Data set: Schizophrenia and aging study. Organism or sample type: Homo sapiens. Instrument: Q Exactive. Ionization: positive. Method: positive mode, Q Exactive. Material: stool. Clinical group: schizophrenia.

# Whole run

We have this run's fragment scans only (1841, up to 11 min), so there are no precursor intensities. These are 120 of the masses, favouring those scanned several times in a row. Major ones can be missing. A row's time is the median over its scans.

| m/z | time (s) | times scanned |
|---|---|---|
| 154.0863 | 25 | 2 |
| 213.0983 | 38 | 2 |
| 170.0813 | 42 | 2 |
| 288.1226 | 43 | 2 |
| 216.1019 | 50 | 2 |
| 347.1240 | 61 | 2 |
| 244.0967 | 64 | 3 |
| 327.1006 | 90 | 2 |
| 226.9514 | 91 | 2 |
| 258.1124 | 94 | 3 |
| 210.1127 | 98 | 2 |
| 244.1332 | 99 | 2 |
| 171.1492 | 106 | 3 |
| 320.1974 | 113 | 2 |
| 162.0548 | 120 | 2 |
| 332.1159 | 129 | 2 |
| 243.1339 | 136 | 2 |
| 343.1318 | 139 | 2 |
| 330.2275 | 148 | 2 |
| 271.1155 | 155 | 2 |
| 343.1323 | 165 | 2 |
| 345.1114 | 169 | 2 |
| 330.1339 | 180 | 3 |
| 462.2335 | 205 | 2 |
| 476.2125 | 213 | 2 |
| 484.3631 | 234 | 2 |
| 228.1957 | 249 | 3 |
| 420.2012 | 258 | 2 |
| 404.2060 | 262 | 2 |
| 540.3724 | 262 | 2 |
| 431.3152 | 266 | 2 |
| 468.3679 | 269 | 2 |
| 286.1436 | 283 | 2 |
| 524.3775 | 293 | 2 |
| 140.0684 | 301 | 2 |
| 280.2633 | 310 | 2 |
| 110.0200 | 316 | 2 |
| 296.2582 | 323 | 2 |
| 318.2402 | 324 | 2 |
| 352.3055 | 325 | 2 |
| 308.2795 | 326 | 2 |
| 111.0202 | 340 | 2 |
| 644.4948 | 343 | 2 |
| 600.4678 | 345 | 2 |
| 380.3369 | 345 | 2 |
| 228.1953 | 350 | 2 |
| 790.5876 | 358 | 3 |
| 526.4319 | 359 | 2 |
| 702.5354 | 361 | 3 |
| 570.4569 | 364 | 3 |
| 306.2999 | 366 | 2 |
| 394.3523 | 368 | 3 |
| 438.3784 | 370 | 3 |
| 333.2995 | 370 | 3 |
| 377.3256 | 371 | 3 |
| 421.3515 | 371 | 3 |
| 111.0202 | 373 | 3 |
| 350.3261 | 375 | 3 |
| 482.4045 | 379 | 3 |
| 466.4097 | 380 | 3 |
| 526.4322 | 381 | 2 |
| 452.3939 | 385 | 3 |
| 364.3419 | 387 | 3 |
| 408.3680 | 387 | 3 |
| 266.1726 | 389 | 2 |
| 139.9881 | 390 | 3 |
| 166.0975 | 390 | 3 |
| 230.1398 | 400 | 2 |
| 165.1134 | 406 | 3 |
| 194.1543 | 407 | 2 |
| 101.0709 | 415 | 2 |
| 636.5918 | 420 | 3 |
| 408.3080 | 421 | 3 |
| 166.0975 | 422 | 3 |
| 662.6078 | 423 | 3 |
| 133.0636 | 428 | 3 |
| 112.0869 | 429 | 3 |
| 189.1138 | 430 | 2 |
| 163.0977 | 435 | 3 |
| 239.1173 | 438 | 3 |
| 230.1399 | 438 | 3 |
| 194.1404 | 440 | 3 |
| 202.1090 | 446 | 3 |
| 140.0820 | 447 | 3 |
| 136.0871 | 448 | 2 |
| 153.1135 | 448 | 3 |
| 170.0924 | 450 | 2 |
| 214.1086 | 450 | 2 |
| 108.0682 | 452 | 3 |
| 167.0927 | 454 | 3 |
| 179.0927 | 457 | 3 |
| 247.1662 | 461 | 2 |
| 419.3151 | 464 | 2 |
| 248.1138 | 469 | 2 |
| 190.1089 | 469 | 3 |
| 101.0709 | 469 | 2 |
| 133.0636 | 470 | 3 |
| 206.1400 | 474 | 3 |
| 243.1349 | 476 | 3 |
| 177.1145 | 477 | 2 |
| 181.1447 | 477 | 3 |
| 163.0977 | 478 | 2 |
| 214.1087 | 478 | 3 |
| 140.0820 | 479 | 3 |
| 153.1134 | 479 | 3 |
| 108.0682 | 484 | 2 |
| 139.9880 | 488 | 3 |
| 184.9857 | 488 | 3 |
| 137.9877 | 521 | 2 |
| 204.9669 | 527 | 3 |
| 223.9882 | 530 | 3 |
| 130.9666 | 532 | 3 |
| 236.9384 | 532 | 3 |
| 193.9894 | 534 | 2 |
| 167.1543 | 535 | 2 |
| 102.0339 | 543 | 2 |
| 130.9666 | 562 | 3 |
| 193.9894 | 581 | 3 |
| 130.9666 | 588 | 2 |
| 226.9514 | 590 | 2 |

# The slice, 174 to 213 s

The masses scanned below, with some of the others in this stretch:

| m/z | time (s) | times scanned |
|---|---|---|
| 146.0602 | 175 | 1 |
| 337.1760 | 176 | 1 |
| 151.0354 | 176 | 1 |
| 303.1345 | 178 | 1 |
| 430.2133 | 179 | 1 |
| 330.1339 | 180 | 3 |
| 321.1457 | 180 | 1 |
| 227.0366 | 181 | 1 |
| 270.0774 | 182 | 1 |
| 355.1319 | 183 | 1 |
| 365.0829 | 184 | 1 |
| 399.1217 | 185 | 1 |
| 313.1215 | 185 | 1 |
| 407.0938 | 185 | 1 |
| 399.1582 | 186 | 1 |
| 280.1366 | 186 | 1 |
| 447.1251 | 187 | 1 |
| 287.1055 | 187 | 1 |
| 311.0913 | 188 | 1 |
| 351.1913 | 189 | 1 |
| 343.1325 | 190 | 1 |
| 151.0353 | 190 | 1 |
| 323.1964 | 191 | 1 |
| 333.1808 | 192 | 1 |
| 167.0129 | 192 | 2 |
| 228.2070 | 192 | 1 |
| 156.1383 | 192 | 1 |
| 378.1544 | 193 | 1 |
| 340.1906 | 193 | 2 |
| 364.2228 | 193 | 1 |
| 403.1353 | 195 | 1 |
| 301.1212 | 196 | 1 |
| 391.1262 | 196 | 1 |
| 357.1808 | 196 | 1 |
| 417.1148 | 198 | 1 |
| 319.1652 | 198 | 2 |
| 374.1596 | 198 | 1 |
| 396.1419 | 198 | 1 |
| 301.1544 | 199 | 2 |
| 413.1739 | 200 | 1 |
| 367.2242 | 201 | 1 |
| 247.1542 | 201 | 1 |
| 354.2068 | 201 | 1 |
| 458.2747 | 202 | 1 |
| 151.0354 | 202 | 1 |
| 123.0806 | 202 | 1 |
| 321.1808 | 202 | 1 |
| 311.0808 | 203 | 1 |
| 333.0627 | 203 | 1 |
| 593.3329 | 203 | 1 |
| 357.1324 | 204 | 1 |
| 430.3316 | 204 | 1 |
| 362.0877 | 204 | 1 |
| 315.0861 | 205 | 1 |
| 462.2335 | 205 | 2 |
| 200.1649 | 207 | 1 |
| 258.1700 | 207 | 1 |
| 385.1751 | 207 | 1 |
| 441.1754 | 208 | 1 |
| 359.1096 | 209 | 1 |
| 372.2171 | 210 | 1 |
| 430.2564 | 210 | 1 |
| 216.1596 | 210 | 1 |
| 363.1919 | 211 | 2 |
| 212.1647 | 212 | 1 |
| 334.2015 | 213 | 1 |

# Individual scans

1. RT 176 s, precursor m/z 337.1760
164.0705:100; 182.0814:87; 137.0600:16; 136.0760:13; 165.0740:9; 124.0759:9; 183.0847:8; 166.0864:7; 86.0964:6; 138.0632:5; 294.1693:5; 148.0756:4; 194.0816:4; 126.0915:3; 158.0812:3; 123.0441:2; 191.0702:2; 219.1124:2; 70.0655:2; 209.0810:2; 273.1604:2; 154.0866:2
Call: C17H25N2O5+; most likely C17H24N2O5 as [M+H]+. No structure assigned. This scan alone may not settle the call.
Peak assignments: 86.0964 C5H12N+ | 124.0759 C7H10NO+ | 136.0760 C8H10NO+ | 137.0600 C8H9O2+ | 148.0756 C9H10NO+ | 164.0705 C9H10NO2+ | 166.0864 C9H12NO2+ | 182.0814 C9H12NO3+ | 294.1693 C16H24NO4+ (HNCO lost)

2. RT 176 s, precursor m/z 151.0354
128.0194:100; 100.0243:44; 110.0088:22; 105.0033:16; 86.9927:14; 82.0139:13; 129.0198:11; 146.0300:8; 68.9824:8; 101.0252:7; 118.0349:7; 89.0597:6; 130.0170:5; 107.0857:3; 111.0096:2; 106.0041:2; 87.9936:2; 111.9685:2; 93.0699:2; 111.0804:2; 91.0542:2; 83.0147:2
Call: Likely magnesium adduct ion: MgC5H7N2O2+.

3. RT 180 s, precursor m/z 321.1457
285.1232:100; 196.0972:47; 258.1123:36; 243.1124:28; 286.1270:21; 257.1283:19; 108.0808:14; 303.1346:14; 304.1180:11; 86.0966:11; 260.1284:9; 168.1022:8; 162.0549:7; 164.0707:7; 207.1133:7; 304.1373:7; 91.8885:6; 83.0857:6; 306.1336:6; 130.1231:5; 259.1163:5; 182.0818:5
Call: C16H21N2O5+; most likely C16H20N2O5 as [M+H]+. No structure assigned.
Peak assignments: 83.0857 C6H11+ | 86.0966 C5H12N+ | 108.0808 C7H10N+ | 130.1231 C7H16NO+ | 162.0549 C9H8NO2+ | 164.0707 C9H10NO2+ | 168.1022 C9H14NO2+ | 182.0818 C9H12NO3+ | 196.0972 C10H14NO3+ | 207.1133 C11H15N2O2+ | 243.1124 C14H15N2O2+ (C2H6O3 lost) | 257.1283 C15H17N2O2+ (CH2O2 + H2O lost) | 258.1123 C15H16NO3+ (CH5NO2 lost) | 260.1284 C15H18NO3+ (CH3NO2 lost) | 285.1232 C16H17N2O3+ (2 H2O lost) | 303.1346 C16H19N2O4+ (H2O lost) | 304.1180 C16H18NO5+ (NH3 lost)

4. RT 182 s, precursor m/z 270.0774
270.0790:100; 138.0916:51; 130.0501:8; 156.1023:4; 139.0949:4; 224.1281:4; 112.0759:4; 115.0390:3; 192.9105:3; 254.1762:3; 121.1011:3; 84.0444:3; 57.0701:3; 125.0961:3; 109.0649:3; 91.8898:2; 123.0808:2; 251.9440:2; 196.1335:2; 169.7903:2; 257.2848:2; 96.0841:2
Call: Low-mass fragments fit 130.0501 C5H8NO3+, 121.1011 C9H13+, 112.0759 C6H10NO+, 84.0444 C4H6NO+, 57.0701 C4H9+.

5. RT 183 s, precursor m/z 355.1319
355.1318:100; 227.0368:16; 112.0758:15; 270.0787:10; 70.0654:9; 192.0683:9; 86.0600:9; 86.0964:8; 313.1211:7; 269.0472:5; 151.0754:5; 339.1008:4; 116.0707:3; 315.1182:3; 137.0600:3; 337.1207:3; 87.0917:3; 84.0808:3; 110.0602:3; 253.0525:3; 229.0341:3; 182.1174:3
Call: Ion formula probably C19H20ClN4O+.
Structure candidates for C19H19ClN4O [M+H]+, most likely first: CC(=O)N1CCN(C2=Nc3cc(Cl)ccc3Nc3ccccc32)CC1: 10% | O=CN1CCCN(C2=Nc3cc(Cl)ccc3Nc3ccccc32)CC1: 10% | not listed: 80%
Peak assignments: 70.0654 C4H8N+ | 84.0808 C5H10N+ | 86.0600 C4H8NO+ | 86.0964 C5H12N+ | 87.0917 C4H11N2+ | 110.0602 C6H8NO+ | 112.0758 C6H10NO+ | 151.0754 C4H12ClN4+ | 192.0683 C13H8N2+• | 227.0368 C13H8ClN2+ | 253.0525 C15H10ClN2+ | 269.0472 C15H10ClN2O+ (C4H10N2 lost) | 270.0787 C15H13ClN3+ (C4H7NO lost) | 313.1211 C17H18ClN4+ (C2H2O lost) | 337.1207 C19H18ClN4+ (H2O lost) | 339.1008 C18H16ClN4O+ (CH4 lost) | 355.1318 C19H20ClN4O+ precursor

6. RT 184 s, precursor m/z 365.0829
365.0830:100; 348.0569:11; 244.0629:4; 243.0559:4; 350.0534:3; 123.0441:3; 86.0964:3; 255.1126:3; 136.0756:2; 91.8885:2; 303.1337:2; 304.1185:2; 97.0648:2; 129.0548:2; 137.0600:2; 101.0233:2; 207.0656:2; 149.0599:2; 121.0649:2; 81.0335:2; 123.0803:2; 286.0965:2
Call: Neutral losses: NH3 to 348.0569. Low-mass fragments fit 137.0600 C8H9O2+, 136.0756 C8H10NO+, 129.0548 C6H9O3+, 123.0803 C8H11O+, 123.0441 C7H7O2+, 121.0649 C8H9O+, 101.0233 C4H5O3+, 97.0648 C6H9O+, 86.0964 C5H12N+, 81.0335 C5H5O+. Possible markers: 136.0756 (tyrosine immonium), 86.0964 (leucine or isoleucine immonium).

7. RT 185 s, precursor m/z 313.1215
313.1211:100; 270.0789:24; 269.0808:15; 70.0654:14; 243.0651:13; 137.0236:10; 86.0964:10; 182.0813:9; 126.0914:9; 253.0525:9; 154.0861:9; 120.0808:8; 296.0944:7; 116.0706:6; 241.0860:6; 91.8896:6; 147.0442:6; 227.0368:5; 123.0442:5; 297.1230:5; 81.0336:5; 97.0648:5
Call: Neutral losses: NH3 to 296.0944. Low-mass fragments fit 154.0861 C8H12NO2+, 126.0914 C7H12NO+, 123.0442 C7H7O2+, 120.0808 C8H10N+, 116.0706 C5H10NO2+, 97.0648 C6H9O+, 86.0964 C5H12N+, 81.0336 C5H5O+, 70.0654 C4H8N+. Possible markers: 120.0808 (phenylalanine immonium), 86.0964 (leucine or isoleucine immonium), 70.0654 (proline immonium).

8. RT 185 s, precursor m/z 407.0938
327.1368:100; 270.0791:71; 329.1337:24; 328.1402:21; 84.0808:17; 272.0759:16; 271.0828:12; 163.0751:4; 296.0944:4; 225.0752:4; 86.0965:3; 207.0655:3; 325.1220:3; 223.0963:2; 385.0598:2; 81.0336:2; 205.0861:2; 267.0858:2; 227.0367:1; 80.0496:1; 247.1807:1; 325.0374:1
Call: Neutral losses: SO3 to 327.1368. Formula candidates: C15H23N2O7S2+, score 0.61. The first would be C15H22N2O7S2 as [M+H]+. Assuming C15H23N2O7S2+: fragment formulas: 329.1337 C14H21N2O7+, 327.1368 C15H23N2O4S+, 272.0759 C11H14NO7+, 270.0791 C12H16NO4S+, 163.0751 C10H11O2+, 84.0808 C5H10N+.

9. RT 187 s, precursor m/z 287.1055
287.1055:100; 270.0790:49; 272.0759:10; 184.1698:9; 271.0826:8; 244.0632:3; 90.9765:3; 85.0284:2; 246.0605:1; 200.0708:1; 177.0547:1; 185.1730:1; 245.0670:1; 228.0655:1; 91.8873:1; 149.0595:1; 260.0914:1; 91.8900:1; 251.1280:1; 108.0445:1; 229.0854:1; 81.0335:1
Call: Neutral losses: NH3 to 270.0790. Formula candidates: C12H19N2O4S+, score 0.66; C15H16ClN4+, score 0.09. The first would be C12H18N2O4S as [M+H]+. Assuming C12H19N2O4S+: fragment formulas: 270.0790 C12H16NO4S+, 244.0632 C10H14NO4S+, 85.0284 C4H5O2+.

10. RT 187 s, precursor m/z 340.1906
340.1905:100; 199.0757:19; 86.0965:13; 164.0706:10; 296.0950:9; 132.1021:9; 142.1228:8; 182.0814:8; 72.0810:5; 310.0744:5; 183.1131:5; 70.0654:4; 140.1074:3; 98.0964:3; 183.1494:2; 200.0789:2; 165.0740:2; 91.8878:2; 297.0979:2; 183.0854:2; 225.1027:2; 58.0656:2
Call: Formula candidates: C21H26NO3+, score 0.77. Assuming C21H26NO3+: fragment formulas: 199.0757 C13H11O2+, 182.0814 C9H12NO3+, 164.0706 C9H10NO2+, 142.1228 C8H16NO+, 140.1074 C8H14NO+, 132.1021 C6H14NO2+, 98.0964 C6H12N+, 86.0965 C5H12N+, 72.0810 C4H10N+, 70.0654 C4H8N+, 58.0656 C3H8N+.

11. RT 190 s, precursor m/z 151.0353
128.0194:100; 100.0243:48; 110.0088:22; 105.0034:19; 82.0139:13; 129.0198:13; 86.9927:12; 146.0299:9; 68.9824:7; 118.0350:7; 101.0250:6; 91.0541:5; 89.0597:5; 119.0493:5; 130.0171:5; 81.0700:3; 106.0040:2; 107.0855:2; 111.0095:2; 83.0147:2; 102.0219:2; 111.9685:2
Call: Likely magnesium adduct ion: MgC5H7N2O2+.

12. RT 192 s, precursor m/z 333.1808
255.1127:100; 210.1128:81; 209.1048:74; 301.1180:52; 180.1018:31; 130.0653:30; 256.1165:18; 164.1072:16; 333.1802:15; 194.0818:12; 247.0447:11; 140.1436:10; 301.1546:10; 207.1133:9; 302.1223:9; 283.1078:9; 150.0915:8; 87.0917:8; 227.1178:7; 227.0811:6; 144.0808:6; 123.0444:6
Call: Low-mass fragments fit 164.1072 C10H14NO+, 150.0915 C9H12NO+, 144.0808 C10H10N+, 140.1436 C9H18N+, 130.0653 C9H8N+, 123.0444 C7H7O2+, 87.0917 C4H11N2+. Possible markers: 130.0653 (indole methylene). Formula candidates: C18H25N2O4+, score 0.40.

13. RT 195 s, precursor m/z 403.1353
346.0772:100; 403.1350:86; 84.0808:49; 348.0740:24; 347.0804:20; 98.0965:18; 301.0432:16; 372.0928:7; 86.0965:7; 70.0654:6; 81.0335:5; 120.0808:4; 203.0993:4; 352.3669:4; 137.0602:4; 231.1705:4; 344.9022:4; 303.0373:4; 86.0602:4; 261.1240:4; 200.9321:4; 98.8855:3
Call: Low-mass fragments fit 98.0965 C6H12N+, 86.0965 C5H12N+, 84.0808 C5H10N+, 70.0654 C4H8N+. Possible markers: 84.0808 (lysine or pipecolate immonium). Formula candidates: C16H23N2O10+, score 0.09.

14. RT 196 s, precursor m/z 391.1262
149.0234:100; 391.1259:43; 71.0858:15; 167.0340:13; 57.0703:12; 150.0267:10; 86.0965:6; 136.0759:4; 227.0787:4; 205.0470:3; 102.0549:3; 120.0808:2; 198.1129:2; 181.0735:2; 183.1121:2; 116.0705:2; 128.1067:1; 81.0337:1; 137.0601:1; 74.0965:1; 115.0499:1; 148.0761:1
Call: C20H20N2NaO5+; most likely C20H20N2O5 as [M+Na]+. No structure assigned. Class: Carboxylic acids and derivatives. Another ion of the same compound would help confirm this.
Peak assignments: 57.0703 C4H9+ | 71.0858 C5H11+ | 86.0965 C5H12N+ | 136.0759 C8H10NO+ | 149.0234 C8H5O3+ | 167.0340 C8H7O4+ | 391.1259 C20H20N2NaO5+ precursor

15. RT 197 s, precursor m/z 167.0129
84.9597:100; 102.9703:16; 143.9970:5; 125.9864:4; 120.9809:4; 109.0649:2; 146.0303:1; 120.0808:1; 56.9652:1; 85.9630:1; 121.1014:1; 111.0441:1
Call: Reads as inorganic or metal-containing ion.

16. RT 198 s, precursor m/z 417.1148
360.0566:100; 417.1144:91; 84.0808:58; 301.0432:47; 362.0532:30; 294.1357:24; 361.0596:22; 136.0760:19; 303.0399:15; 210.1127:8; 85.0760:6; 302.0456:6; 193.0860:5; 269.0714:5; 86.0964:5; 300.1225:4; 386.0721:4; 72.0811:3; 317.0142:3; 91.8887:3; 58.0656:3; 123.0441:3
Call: Low-mass fragments fit 136.0760 C8H10NO+, 85.0760 C4H9N2+, 84.0808 C5H10N+. Possible markers: 136.0760 (tyrosine immonium), 84.0808 (lysine or pipecolate immonium).

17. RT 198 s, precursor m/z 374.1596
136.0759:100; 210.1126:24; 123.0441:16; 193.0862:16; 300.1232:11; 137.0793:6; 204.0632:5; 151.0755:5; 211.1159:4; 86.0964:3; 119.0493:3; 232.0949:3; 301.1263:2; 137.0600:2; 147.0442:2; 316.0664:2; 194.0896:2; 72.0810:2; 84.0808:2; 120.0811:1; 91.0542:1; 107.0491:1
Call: Ion formula probably C20H24NO6+.
Peak assignments: 123.0441 C7H7O2+ | 136.0759 C8H10NO+ | 151.0755 C9H11O2+ | 193.0862 C11H13O3+ | 210.1126 C11H16NO3+ | 300.1232 C17H18NO4+ (C3H6O2 lost)

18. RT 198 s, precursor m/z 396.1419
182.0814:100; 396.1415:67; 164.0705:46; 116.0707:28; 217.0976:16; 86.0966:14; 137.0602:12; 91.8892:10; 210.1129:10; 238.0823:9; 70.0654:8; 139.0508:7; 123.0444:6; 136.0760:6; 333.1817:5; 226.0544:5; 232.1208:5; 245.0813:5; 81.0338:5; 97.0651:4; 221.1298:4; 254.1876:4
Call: C20H23NNaO6+; most likely C20H23NO6 as [M+Na]+. No structure assigned. Another ion of the same compound would help confirm this.
Peak assignments: 70.0654 C4H8N+ | 81.0338 C5H5O+ | 86.0966 C5H12N+ | 97.0651 C6H9O+ | 116.0707 C5H10NO2+ | 123.0444 C7H7O2+ | 136.0760 C8H10NO+ | 137.0602 C8H9O2+ | 164.0705 C9H10NO2+ | 182.0814 C9H12NO3+ | 210.1129 C11H16NO3+ | 245.0813 C14H13O4+ | 396.1415 C20H23NNaO6+ precursor

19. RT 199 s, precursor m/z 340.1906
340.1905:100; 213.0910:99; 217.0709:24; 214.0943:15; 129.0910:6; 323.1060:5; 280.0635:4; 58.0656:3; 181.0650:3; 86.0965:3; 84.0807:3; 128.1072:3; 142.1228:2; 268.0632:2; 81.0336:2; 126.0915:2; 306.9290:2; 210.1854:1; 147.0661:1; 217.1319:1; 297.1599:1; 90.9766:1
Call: Ion formula probably C21H26NO3+.
Peak assignments: 129.0910 C7H13O2+ | 213.0910 C14H13O2+ | 340.1905 C21H26NO3+ precursor

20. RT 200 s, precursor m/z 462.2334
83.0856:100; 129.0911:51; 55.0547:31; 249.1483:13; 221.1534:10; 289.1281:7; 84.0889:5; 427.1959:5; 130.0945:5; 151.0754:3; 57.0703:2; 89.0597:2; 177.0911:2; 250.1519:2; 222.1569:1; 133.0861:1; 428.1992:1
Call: C21H36NO10+; most likely C21H32O10 as [M+NH4]+. No structure assigned.
Peak assignments: 55.0547 C4H7+ | 83.0856 C6H11+ | 129.0911 C7H13O2+ | 221.1534 C14H21O2+ | 249.1483 C15H21O3+ | 289.1281 C13H21O7+ | 427.1959 C21H31O9+ (H2O + NH3 lost)

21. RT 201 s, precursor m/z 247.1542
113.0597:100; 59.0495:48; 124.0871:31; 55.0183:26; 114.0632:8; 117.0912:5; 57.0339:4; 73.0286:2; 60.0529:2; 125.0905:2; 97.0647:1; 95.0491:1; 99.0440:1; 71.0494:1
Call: C12H23O5+; most likely C12H22O5 as [M+H]+. No structure assigned.
Peak assignments: 55.0183 C3H3O+ | 57.0339 C3H5O+ | 59.0495 C3H7O+ | 113.0597 C6H9O2+ | 117.0912 C6H13O2+

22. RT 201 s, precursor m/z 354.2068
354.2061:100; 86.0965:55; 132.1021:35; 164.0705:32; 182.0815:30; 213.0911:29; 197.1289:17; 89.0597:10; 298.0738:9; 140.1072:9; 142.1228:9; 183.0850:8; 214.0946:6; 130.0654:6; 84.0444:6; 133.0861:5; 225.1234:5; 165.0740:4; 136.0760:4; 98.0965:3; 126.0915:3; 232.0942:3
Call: Low-mass fragments fit 142.1228 C8H16NO+, 140.1072 C8H14NO+, 136.0760 C8H10NO+, 133.0861 C6H13O3+, 132.1021 C6H14NO2+, 130.0654 C9H8N+, 126.0915 C7H12NO+, 98.0965 C6H12N+, 89.0597 C4H9O2+, 86.0965 C5H12N+, 84.0444 C4H6NO+. Possible markers: 89.0597 (polyethylene glycol unit), 86.0965 (leucine or isoleucine immonium). Formula candidates: C22H28NO3+, score 0.46.

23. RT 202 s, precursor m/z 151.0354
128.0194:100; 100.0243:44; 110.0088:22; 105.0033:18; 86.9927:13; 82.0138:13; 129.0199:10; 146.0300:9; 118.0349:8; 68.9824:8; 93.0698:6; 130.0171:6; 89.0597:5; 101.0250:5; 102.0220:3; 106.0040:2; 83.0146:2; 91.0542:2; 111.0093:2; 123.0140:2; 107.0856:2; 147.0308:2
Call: Likely magnesium adduct ion: MgC5H7N2O2+.

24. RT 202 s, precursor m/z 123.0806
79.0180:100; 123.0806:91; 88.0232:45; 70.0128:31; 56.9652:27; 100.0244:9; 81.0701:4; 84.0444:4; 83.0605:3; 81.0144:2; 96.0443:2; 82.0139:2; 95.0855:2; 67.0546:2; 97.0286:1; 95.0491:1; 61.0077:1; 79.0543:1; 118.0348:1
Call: C8H11O+; most likely C8H10O as [M+H]+. No structure assigned.

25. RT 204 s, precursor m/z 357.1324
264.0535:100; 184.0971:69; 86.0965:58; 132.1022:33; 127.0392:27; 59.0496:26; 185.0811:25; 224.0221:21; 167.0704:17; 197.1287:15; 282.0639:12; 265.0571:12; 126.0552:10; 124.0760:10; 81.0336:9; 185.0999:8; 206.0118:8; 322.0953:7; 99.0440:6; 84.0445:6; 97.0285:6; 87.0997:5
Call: Tentative: topiramate (C12H21NO8S, [M+NH4]+), CC1(C)OC2COC3(COS(N)(=O)=O)OC(C)(C)OC3C2O1, or a close isomer. Compound class: Organoheterocyclic compounds / Dioxolopyrans.
Peak assignments: 59.0496 C3H7O+ | 81.0336 C5H5O+ | 84.0445 C4H6NO+ | 97.0285 C5H5O2+ | 99.0440 C5H7O2+ | 124.0760 C7H10NO+ | 126.0552 C6H8NO2+ | 127.0392 C6H7O3+ | 167.0704 C9H11O3+ | 184.0971 C9H14NO3+ | 185.0811 C9H13O4+ | 224.0221 C6H10NO6S+ | 264.0535 C9H14NO6S+ | 282.0639 C9H16NO7S+ (C3H9NO lost) | 322.0953 C12H20NO7S+ (H2O + NH3 lost)

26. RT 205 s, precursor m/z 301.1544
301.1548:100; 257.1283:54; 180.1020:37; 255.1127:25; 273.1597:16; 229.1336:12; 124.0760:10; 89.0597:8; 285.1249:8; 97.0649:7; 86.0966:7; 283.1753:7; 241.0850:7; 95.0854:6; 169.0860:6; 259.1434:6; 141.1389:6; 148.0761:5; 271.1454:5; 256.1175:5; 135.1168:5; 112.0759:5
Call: Ion formula probably C17H21N2O3+.
Peak assignments: 86.0966 C5H12N+ | 95.0854 C7H11+ | 97.0649 C6H9O+ | 112.0759 C6H10NO+ | 124.0760 C7H10NO+ | 135.1168 C10H15+ | 148.0761 C9H10NO+ | 169.0860 C9H13O3+ | 180.1020 C10H14NO2+ | 229.1336 C14H17N2O+ (C3H4O2 lost) | 255.1127 C15H15N2O2+ (C2H6O lost) | 257.1283 C15H17N2O2+ (C2H4O lost) | 259.1434 C15H19N2O2+ (C2H2O lost) | 273.1597 C16H21N2O2+ (CO lost) | 301.1548 C17H21N2O3+ precursor

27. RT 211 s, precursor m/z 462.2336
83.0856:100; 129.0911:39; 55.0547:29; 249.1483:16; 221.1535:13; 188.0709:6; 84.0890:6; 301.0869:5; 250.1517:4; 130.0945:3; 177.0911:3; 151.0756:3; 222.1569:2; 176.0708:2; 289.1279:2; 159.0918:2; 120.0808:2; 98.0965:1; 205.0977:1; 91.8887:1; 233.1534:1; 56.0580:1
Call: C21H36NO10+; most likely C21H32O10 as [M+NH4]+. No structure assigned.
Peak assignments: 55.0547 C4H7+ | 83.0856 C6H11+ | 129.0911 C7H13O2+ | 188.0709 C11H10NO2+ | 221.1535 C14H21O2+ | 249.1483 C15H21O3+

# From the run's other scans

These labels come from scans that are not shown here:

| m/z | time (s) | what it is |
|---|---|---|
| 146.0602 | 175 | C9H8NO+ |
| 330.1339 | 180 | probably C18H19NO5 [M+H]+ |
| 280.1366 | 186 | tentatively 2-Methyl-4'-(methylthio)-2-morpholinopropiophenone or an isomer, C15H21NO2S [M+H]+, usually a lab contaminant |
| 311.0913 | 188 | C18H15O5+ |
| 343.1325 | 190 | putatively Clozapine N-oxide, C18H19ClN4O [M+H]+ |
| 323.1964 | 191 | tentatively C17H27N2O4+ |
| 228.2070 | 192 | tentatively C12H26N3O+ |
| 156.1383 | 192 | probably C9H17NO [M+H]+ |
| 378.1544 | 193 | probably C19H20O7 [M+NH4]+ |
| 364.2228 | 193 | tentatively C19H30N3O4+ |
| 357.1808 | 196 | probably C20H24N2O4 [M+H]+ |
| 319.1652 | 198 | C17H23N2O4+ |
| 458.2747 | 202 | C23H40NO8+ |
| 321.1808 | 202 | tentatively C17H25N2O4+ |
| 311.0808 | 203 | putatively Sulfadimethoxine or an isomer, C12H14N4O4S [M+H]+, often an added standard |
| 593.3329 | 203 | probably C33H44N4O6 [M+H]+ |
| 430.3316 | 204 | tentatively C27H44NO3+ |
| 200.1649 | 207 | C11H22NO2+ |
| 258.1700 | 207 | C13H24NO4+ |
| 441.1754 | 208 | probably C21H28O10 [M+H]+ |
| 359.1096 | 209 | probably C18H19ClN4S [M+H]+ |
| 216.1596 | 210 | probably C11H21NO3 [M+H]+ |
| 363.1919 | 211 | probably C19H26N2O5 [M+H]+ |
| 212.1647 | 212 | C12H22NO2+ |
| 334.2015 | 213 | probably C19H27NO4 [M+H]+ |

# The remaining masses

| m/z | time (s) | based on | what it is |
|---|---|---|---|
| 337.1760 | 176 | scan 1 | probably C17H24N2O5 [M+H]+ |
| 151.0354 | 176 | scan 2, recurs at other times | probably a magnesium adduct ion (perhaps background, or a peak's tail) |
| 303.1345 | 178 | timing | probably [M+H-H2O]+ of the molecule that gives 321.1457 (C16H20N2O5) |
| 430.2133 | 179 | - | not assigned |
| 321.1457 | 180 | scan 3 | probably C16H20N2O5 [M+H]+ |
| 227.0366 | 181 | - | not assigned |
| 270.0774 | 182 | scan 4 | not assigned |
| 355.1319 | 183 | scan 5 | tentatively C19H20ClN4O+ |
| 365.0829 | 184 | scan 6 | not assigned |
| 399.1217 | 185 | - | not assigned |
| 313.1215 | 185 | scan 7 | not assigned |
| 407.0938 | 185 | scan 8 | not assigned |
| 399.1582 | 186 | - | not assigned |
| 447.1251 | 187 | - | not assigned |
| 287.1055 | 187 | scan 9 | not assigned |
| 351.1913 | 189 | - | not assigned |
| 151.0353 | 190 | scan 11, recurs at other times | probably a magnesium adduct ion (perhaps background, or a peak's tail) |
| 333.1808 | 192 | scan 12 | not assigned |
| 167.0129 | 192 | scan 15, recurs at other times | probably an inorganic or metal-containing ion (perhaps background, or a peak's tail) |
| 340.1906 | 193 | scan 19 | tentatively C21H26NO3+ |
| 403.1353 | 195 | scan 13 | not assigned |
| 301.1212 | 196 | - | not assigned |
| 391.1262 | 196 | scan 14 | probably C20H20N2O5 [M+Na]+ |
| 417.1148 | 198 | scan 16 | not assigned |
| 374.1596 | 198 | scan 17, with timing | probably [M+H]+ of the molecule that gives 396.1419 (C20H23NO6) |
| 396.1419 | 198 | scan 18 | probably C20H23NO6 [M+Na]+ |
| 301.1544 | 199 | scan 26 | tentatively C17H21N2O3+ |
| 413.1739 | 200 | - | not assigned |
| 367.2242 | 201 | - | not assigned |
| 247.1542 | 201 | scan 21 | probably C12H22O5 [M+H]+ |
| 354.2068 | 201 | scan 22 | not assigned |
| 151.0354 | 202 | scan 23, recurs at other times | probably a magnesium adduct ion (perhaps background, or a peak's tail) |
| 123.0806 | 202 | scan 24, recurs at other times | probably C8H10O [M+H]+ (perhaps background, or a peak's tail) |
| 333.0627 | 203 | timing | probably [M+Na]+ of the molecule that gives 311.0808 (putatively Sulfadimethoxine or an isomer), often an added standard |
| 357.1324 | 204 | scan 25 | tentatively topiramate or an isomer, C12H21NO8S [M+NH4]+ |
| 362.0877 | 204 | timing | probably [M+Na]+ of the molecule that gives 357.1324 (tentatively topiramate or an isomer) |
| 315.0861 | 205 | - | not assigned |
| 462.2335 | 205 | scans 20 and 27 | probably C21H32O10 [M+NH4]+ |
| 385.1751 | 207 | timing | probably [M+Na]+ of the molecule that gives 363.1919 (C19H26N2O5) |
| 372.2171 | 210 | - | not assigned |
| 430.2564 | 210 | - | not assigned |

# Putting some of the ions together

- At 180 s, 2 masses probably come from one molecule, C16H20N2O5: 321.1457 [M+H]+ and 303.1345 [M+H-H2O]+.
- At 198 s, 2 masses probably come from one molecule, C20H23NO6: 396.1419 [M+Na]+ and 374.1596 [M+H]+.
- At 203 s, 2 masses probably come from one molecule, putatively Sulfadimethoxine or an isomer (C12H14N4O4S), often an added standard: 311.0808 [M+H]+ and 333.0627 [M+Na]+.
- At 204 s, 2 masses probably come from one molecule, tentatively topiramate or an isomer (C12H21NO8S): 357.1324 [M+NH4]+ and 362.0877 [M+Na]+.
- At 211 s, 2 masses probably come from one molecule, C19H26N2O5: 363.1919 [M+H]+ and 385.1751 [M+Na]+.